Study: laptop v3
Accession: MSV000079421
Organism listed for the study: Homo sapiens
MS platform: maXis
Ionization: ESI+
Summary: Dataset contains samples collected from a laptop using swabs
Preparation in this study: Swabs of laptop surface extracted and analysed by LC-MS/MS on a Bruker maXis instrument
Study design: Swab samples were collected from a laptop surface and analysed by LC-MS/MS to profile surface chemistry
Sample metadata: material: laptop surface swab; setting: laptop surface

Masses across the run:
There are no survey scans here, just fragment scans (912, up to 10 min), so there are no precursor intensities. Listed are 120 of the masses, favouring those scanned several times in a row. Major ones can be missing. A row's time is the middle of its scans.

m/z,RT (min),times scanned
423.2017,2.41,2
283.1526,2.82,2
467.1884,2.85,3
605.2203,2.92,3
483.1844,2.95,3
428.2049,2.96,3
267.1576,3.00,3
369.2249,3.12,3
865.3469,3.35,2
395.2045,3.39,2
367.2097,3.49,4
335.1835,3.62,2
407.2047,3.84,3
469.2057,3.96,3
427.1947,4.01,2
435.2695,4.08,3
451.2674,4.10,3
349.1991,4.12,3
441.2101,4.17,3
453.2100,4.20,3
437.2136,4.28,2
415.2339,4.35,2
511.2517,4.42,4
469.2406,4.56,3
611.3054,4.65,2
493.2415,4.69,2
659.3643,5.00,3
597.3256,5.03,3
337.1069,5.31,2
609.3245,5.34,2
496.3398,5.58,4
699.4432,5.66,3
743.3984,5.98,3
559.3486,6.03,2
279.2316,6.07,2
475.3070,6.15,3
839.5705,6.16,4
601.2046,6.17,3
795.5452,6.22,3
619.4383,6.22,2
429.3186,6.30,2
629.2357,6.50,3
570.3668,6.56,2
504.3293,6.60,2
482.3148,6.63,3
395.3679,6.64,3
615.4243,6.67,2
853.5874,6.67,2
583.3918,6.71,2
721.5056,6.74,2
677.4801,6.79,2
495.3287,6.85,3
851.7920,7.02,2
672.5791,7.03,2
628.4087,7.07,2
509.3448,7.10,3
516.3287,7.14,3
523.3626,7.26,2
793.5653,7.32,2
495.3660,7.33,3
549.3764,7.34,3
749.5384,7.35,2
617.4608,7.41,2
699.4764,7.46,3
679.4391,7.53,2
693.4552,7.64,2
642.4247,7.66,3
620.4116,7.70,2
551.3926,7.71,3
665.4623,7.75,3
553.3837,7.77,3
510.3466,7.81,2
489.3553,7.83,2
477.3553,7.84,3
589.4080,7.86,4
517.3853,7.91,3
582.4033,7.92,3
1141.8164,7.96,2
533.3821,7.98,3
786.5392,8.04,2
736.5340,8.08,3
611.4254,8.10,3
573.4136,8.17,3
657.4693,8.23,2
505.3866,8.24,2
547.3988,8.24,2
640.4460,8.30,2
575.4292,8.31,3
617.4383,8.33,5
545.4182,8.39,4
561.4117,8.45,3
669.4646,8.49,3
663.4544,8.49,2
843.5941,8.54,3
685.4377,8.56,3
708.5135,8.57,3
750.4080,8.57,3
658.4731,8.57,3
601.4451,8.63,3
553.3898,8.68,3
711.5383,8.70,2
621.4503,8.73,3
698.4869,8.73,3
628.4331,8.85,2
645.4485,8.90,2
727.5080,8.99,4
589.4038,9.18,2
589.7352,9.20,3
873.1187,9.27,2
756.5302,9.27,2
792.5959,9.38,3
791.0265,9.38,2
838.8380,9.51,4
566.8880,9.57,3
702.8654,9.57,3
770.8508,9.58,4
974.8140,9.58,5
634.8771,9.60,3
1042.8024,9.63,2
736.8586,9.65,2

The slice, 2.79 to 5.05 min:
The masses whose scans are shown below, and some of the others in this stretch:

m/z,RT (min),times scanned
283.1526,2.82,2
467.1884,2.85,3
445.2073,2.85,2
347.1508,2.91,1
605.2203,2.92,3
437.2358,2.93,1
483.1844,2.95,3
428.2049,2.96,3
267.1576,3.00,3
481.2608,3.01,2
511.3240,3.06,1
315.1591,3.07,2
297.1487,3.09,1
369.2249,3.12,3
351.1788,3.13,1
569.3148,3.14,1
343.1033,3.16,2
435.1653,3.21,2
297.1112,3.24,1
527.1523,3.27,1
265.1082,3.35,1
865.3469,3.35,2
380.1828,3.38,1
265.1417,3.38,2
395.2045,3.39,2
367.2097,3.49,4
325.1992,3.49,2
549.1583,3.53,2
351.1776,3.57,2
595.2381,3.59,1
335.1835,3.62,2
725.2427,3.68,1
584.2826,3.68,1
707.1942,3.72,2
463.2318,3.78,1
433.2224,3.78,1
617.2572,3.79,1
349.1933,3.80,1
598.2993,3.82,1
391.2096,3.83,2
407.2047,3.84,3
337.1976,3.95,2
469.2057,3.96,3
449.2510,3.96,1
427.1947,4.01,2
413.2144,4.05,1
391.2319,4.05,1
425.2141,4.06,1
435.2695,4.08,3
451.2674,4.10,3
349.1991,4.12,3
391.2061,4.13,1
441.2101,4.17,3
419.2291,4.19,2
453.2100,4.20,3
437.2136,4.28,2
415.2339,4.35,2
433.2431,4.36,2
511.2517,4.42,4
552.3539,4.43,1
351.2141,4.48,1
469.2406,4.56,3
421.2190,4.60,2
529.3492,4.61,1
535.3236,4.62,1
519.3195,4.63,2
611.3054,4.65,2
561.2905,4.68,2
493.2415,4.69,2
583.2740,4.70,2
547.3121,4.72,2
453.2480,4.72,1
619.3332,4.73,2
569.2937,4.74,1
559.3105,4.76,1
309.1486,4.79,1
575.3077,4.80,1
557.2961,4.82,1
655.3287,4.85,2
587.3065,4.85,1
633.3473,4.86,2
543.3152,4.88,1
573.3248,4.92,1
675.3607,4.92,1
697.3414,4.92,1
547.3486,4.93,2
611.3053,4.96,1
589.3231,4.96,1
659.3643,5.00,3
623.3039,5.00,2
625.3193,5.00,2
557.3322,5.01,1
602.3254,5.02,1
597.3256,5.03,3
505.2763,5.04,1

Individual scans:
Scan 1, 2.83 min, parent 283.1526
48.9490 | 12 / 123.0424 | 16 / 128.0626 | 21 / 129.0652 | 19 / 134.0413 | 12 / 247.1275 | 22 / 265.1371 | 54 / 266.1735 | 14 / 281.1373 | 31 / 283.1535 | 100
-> Unassigned.

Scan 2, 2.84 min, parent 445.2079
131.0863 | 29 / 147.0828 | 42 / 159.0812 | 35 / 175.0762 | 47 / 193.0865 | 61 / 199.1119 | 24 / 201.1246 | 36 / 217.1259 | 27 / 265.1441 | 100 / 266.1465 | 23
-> [M+H]+ of C21H32O10; probably dihydrophaseic acid 4-O-glucoside, CC(C=CC1(O)C2(C)COC1(C)CC(OC1OC(CO)C(O)C(O)C1O)C2)=CC(=O)O or a near isomer. This scan alone may not settle the call.
Peak formulas, by exact mass:
131.0863 = C10H11+
159.0812 = C11H11O+
175.0762 = C11H11O2+
193.0865 = C11H13O3+
199.1119 = C14H15O+
265.1441 = C15H21O4+

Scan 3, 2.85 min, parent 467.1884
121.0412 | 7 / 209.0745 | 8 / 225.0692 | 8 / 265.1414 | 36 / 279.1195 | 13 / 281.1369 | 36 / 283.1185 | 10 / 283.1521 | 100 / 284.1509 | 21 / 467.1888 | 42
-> Elutes with scan 2, and together they fit one molecule, C21H32O10, as [M+H]+ there and [M+Na]+ here. [M+Na]+ of C21H32O10; probably dihydrophaseic acid 4-O-glucoside, CC(C=CC1(O)C2(C)COC1(C)CC(OC1OC(CO)C(O)C(O)C1O)C2)=CC(=O)O or a near isomer. Another ion of the same compound would help confirm this.
Peak formulas, by exact mass:
265.1414 = C13H22NaO4+
279.1195 = C13H20NaO5+
283.1185 = C14H19O6+
467.1888 = C21H32NaO10+ (precursor)

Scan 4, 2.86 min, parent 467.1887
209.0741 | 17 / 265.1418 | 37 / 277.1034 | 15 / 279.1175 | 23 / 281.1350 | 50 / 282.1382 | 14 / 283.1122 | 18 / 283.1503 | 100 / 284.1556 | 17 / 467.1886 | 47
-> Elutes with scan 2, and the two masses fit one molecule, C21H32O10, as [M+H]+ there and [M+Na]+ here. [M+Na]+ of C21H32O10; a weak lead is dihydrophaseic acid 4-O-glucoside, CC(C=CC1(O)C2(C)COC1(C)CC(OC1OC(CO)C(O)C(O)C1O)C2)=CC(=O)O or something close to it. Another ion of the same compound would help confirm this.
Peak formulas, by exact mass:
277.1034 = C13H18NaO5+
281.1350 = C13H22NaO5+
283.1503 = C13H24NaO5+
467.1886 = C21H32NaO10+ (precursor)

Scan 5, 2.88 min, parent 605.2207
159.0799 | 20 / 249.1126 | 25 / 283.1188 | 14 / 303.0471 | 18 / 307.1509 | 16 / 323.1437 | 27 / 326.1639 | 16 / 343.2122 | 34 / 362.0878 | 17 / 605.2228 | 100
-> [M+Na]+ of C28H38O13; a weak lead is Lyoniresinol 9'-glucoside, COc1cc(C2c3c(cc(OC)c(O)c3OC)CC(CO)C2COC2OC(CO)C(O)C(O)C2O)cc(OC)c1O or something close to it. This scan alone may not settle the call.
Peak formulas, by exact mass:
159.0799 = C11H11O+
249.1126 = C14H17O4+
283.1188 = C14H19O6+
303.0471 = C13H12NaO7+
307.1509 = C15H24NaO5+
323.1437 = C24H19O+
343.2122 = C18H31O6+
605.2228 = C28H38NaO13+ (precursor)

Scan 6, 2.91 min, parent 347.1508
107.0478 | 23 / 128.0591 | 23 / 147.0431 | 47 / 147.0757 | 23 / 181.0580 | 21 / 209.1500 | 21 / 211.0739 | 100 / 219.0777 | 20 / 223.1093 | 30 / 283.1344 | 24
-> Precursor loses CH2O2 + H2O to 283.1344. Fragments with one fitting formula: 147.0757 C5H11N2O3+.

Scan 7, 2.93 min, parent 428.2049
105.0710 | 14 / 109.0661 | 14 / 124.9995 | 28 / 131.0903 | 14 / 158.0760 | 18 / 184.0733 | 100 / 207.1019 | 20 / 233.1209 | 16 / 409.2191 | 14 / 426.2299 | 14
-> No confident match or formula.

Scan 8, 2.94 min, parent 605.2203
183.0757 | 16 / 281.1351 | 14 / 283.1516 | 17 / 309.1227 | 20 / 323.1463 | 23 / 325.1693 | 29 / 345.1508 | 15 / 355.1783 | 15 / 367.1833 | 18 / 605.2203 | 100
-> Ion formula probably C28H38NaO13+. This scan alone may not settle the call.
Peak formulas, by exact mass:
281.1351 = C13H22NaO5+
283.1516 = C13H24NaO5+
323.1463 = C15H24NaO6+
345.1508 = C14H26NaO8+
605.2203 = C28H38NaO13+ (precursor)

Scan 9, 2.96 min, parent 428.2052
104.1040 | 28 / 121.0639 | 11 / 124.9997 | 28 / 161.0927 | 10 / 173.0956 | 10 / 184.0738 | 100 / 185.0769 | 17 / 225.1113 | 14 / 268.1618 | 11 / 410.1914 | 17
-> A weak lead: LPC 9:1;O2, C17H34NO9P, [M+H]+.
Peak formulas, by exact mass:
121.0639 = C8H9O+
124.9997 = C2H6O4P+
173.0956 = C12H13O+
184.0738 = C5H15NO4P+
225.1113 = C12H17O4+
410.1914 = C17H33NO8P+

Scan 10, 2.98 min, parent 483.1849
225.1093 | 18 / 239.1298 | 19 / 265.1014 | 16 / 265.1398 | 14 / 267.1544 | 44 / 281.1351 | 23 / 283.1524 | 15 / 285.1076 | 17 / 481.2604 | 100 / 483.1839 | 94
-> No confident match or formula.

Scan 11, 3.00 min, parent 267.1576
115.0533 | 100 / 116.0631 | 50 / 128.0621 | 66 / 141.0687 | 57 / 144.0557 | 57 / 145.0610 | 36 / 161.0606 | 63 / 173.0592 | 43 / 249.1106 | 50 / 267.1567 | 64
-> No confident match or formula.

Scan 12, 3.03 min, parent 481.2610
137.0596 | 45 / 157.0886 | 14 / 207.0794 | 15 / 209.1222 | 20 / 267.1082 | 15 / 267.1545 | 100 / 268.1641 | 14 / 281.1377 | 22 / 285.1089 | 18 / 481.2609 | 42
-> Not annotated.

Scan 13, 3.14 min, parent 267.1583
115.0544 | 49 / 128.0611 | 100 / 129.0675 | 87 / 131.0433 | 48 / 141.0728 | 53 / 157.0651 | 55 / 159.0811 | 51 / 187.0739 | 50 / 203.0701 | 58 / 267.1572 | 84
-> C15H23O4+; most likely C15H22O4 as [M+H]+. No structure assigned. Much of the strong signal is not assigned to this ion.

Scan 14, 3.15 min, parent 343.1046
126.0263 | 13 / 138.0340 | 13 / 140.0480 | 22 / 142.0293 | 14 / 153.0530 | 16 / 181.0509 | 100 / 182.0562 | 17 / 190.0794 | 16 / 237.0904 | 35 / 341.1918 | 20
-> Ion formula probably C15H19O9+. This scan alone may not settle the call. Much of the strong signal is not assigned to this ion.

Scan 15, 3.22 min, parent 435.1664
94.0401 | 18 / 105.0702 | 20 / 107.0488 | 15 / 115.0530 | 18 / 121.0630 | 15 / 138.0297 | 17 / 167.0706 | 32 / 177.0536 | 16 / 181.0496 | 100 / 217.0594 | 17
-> Ion formula probably C22H27O9+. This scan alone may not settle the call.

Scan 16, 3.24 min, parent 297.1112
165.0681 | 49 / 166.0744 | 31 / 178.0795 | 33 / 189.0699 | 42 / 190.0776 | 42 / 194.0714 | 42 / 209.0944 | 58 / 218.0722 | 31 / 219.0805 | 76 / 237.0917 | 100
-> C18H17O4+; most likely C18H16O4 as [M+H]+. No structure assigned.

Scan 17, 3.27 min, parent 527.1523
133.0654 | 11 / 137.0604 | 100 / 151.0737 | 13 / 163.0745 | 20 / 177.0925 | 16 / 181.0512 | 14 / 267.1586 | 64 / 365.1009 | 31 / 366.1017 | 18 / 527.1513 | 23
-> Precursor loses C6H10O5 to 365.1009. Fragments with one fitting formula: 137.0604 C8H9O2+.

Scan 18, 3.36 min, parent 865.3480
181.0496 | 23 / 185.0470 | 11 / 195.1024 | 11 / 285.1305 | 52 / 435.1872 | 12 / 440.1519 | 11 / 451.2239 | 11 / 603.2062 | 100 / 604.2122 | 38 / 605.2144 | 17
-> Not annotated.

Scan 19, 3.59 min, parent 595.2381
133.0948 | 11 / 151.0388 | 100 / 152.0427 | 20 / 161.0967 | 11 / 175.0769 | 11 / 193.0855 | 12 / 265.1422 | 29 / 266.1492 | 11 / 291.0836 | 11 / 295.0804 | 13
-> Ion formula probably C29H39O13+.
Peak formulas, by exact mass:
151.0388 = C8H7O3+
161.0967 = C11H13O+
193.0855 = C11H13O3+
265.1422 = C15H21O4+
295.0804 = C14H15O7+

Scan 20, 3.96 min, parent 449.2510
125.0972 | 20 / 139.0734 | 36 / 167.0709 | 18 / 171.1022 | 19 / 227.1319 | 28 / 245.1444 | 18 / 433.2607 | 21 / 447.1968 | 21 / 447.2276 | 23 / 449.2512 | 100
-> Fragments with one fitting formula: 171.1022 C9H15O3+.

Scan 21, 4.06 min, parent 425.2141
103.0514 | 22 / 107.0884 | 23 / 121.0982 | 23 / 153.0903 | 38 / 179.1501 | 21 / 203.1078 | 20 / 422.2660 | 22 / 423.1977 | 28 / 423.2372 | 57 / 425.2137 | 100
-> Not annotated.

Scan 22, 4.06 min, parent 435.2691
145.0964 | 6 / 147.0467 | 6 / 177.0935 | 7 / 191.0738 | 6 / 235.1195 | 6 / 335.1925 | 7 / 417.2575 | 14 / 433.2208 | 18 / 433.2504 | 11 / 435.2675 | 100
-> Precursor loses H2O to 417.2575. Fragments with one fitting formula: 145.0964 C6H13N2O2+.

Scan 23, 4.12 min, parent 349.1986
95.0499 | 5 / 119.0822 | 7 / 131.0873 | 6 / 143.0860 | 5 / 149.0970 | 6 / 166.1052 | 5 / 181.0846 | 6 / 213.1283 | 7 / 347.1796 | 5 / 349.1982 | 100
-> Ion formula probably C20H29O5+. This scan alone may not settle the call.

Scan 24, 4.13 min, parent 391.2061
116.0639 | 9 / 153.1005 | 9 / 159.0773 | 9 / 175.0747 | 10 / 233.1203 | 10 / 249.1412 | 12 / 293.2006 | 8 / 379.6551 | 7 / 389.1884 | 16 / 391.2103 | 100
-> Ion formula probably C20H32NaO6+. This scan alone may not settle the call.

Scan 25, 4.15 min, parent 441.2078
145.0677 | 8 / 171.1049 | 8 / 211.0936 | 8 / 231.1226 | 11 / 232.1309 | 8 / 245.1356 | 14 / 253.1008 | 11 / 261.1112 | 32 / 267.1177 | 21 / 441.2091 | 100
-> Not annotated.

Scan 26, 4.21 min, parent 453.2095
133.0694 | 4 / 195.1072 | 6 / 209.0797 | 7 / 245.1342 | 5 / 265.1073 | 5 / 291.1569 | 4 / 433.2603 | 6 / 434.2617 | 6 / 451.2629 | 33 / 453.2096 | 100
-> Precursor loses C6H10O5 to 291.1569.

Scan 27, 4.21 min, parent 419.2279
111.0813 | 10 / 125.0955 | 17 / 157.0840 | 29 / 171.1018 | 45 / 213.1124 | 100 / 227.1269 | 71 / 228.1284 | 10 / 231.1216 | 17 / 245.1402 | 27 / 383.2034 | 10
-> Ion formula probably C20H35O9+.
Peak formulas, by exact mass:
111.0813 = C7H11O+
125.0955 = C8H13O+
171.1018 = C9H15O3+
213.1124 = C11H17O4+
227.1269 = C12H19O4+
231.1216 = C11H19O5+

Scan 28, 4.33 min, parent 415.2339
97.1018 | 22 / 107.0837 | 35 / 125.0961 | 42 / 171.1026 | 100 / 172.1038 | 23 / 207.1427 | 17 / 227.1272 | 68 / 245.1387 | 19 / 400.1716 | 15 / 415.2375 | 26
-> Ion formula probably C21H35O8+. Another ion of the same compound would help confirm this.

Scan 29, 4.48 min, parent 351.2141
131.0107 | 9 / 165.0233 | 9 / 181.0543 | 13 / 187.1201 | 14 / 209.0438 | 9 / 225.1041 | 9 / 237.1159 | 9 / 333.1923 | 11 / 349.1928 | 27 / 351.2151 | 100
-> No annotation.

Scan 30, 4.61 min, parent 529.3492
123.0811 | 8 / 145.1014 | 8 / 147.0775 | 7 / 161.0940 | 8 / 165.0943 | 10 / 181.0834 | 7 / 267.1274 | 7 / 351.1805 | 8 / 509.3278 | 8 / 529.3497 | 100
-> Ion formula probably C30H50NaO6+. This scan alone may not settle the call.

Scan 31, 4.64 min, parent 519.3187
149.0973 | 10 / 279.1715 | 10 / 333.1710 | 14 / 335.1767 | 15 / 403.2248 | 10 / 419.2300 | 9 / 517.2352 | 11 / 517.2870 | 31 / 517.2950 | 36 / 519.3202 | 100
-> No confident match or formula.

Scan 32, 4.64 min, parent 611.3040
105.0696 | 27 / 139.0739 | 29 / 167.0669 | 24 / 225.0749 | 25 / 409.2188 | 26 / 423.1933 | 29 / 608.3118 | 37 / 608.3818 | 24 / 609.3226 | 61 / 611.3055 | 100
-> Fragments with one fitting formula: 105.0696 C8H9+.

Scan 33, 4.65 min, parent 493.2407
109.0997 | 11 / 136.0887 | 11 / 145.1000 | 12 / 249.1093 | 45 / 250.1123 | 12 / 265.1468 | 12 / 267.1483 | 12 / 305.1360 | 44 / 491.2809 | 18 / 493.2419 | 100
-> Unknown.

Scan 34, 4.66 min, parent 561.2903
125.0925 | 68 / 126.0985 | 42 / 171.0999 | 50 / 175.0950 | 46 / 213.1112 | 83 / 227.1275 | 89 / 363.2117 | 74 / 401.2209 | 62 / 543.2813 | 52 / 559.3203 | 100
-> Ion formula probably C27H45O12+.

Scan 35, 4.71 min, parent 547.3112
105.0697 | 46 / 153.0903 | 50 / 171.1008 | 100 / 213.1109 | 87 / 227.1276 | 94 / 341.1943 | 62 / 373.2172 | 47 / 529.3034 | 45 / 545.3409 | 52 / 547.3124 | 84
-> Fragments with one fitting formula: 105.0697 C8H9+.

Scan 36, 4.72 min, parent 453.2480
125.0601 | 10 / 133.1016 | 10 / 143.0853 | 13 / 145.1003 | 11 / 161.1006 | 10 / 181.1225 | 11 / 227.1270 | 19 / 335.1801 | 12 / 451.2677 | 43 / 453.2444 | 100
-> Fragments with one fitting formula: 145.1003 C11H13+, 143.0853 C11H11+, 133.1016 C10H13+, 125.0601 C7H9O2+.

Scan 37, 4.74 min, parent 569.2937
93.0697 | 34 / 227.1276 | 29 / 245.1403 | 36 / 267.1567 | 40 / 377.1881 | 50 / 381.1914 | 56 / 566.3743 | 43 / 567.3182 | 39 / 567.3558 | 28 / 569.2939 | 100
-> Fragments with one fitting formula: 93.0697 C7H9+.

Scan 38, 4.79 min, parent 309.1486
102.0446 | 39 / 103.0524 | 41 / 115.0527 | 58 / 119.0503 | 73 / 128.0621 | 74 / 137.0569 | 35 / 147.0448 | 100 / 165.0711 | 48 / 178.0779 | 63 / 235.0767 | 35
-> Ion formula probably C20H21O3+. This scan alone may not settle the call. Much of the strong signal is not assigned to this ion.

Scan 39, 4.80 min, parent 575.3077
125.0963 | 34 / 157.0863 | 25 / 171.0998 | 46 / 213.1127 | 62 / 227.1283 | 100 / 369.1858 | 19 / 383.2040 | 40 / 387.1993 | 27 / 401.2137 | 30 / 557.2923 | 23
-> Ion formula probably C28H47O12+.
Peak formulas, by exact mass:
125.0963 = C8H13O+
157.0863 = C8H13O3+
213.1127 = C11H17O4+
227.1283 = C12H19O4+
383.2040 = C20H31O7+
387.1993 = C19H31O8+
557.2923 = C28H45O11+

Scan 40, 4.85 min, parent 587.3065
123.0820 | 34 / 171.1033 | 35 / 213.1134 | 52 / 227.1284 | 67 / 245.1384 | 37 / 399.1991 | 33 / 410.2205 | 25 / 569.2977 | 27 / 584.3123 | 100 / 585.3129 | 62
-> Precursor loses H2O to 569.2977.

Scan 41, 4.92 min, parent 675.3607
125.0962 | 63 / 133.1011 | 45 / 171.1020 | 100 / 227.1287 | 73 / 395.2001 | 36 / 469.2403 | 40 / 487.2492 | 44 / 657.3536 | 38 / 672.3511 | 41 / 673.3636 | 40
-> Fragments with one fitting formula: 171.1020 C9H15O3+, 133.1011 C10H13+.

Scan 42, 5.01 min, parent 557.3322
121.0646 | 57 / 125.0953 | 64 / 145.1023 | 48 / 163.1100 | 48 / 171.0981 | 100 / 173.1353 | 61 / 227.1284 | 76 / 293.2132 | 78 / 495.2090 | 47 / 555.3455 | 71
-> Ion formula probably C29H49O10+. Another ion of the same compound would help confirm this.

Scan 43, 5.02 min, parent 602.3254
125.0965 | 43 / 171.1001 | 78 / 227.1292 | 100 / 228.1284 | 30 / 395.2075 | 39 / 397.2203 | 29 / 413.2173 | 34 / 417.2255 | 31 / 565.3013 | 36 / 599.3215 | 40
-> Fragments with one fitting formula: 125.0965 C8H13O+.

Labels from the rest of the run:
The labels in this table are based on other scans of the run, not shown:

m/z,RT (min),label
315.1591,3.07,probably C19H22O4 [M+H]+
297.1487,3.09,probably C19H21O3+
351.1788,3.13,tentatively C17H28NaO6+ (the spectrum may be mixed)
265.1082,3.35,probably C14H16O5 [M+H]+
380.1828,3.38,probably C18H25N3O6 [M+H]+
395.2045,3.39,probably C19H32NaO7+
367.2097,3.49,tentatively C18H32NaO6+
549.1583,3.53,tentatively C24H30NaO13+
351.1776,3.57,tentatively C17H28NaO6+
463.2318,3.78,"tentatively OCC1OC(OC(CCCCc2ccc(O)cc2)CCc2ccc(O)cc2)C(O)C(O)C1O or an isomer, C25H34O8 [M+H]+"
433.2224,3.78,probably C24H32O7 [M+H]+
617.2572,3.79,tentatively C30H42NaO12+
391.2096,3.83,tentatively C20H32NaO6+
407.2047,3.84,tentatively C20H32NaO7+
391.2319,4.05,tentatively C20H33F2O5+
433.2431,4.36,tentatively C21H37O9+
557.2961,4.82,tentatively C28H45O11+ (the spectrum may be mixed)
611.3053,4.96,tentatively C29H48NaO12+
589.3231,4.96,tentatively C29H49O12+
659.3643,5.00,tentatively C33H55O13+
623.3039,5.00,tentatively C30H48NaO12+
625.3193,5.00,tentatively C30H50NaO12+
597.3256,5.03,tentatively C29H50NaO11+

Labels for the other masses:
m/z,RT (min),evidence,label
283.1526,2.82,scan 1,unknown
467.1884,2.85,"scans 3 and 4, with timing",probably [M+Na]+ of the molecule that gives 445.2073 (likely dihydrophaseic acid 4-O-glucoside or an isomer)
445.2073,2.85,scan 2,"likely dihydrophaseic acid 4-O-glucoside or an isomer, C21H32O10 [M+H]+"
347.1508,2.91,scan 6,unknown
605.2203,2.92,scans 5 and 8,"tentatively Lyoniresinol 9'-glucoside or an isomer, C28H38O13 [M+Na]+"
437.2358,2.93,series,"probably an ethoxylated polymer, in a series with steps of C2H4O"
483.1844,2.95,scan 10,unknown
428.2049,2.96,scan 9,"tentatively LPC 9:1;O2, C17H34NO9P [M+H]+"
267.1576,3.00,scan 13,probably C15H22O4 [M+H]+ (the spectrum may be mixed)
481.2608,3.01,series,"probably an ethoxylated polymer, in a series with steps of C2H4O"
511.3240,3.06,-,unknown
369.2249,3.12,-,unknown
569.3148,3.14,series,"probably an ethoxylated polymer, in a series with steps of C2H4O"
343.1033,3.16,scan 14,tentatively C15H19O9+ (the spectrum may be mixed)
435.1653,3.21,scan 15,tentatively C22H27O9+
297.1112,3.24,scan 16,probably C18H16O4 [M+H]+
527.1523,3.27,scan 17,unknown
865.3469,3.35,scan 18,unknown
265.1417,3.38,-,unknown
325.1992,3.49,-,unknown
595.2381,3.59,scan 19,tentatively C29H39O13+
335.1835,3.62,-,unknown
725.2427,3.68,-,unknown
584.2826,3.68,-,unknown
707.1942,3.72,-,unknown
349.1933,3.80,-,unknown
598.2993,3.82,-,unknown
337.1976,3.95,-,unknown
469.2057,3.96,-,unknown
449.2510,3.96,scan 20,unknown
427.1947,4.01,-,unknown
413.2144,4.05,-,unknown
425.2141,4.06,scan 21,unknown
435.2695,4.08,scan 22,unknown
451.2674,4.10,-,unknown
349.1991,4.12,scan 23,tentatively C20H29O5+
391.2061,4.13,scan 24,tentatively C20H32NaO6+
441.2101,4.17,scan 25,unknown
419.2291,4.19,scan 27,tentatively C20H35O9+
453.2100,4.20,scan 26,unknown
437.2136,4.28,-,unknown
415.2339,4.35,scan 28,tentatively C21H35O8+
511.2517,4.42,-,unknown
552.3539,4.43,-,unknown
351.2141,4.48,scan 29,unknown
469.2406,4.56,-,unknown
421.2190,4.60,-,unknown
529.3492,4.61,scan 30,tentatively C30H50NaO6+
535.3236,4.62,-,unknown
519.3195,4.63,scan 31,unknown
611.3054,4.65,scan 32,unknown
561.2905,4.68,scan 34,tentatively C27H45O12+
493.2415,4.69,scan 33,unknown
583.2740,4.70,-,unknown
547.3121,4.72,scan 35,unknown
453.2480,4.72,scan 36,unknown
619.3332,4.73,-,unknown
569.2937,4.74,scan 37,unknown
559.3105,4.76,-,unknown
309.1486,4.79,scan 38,tentatively C20H21O3+ (the spectrum may be mixed)
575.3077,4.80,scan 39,tentatively C28H47O12+
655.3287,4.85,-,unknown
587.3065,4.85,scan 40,unknown
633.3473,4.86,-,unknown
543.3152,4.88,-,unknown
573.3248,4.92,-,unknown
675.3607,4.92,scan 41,unknown
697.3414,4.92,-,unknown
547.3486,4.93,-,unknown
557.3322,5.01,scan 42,tentatively C29H49O10+
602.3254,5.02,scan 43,unknown
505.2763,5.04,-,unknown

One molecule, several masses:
- At 2.85 min, 2 masses probably come from one molecule, likely dihydrophaseic acid 4-O-glucoside or an isomer (C21H32O10): 445.2073 [M+H]+ and 467.1884 [M+Na]+.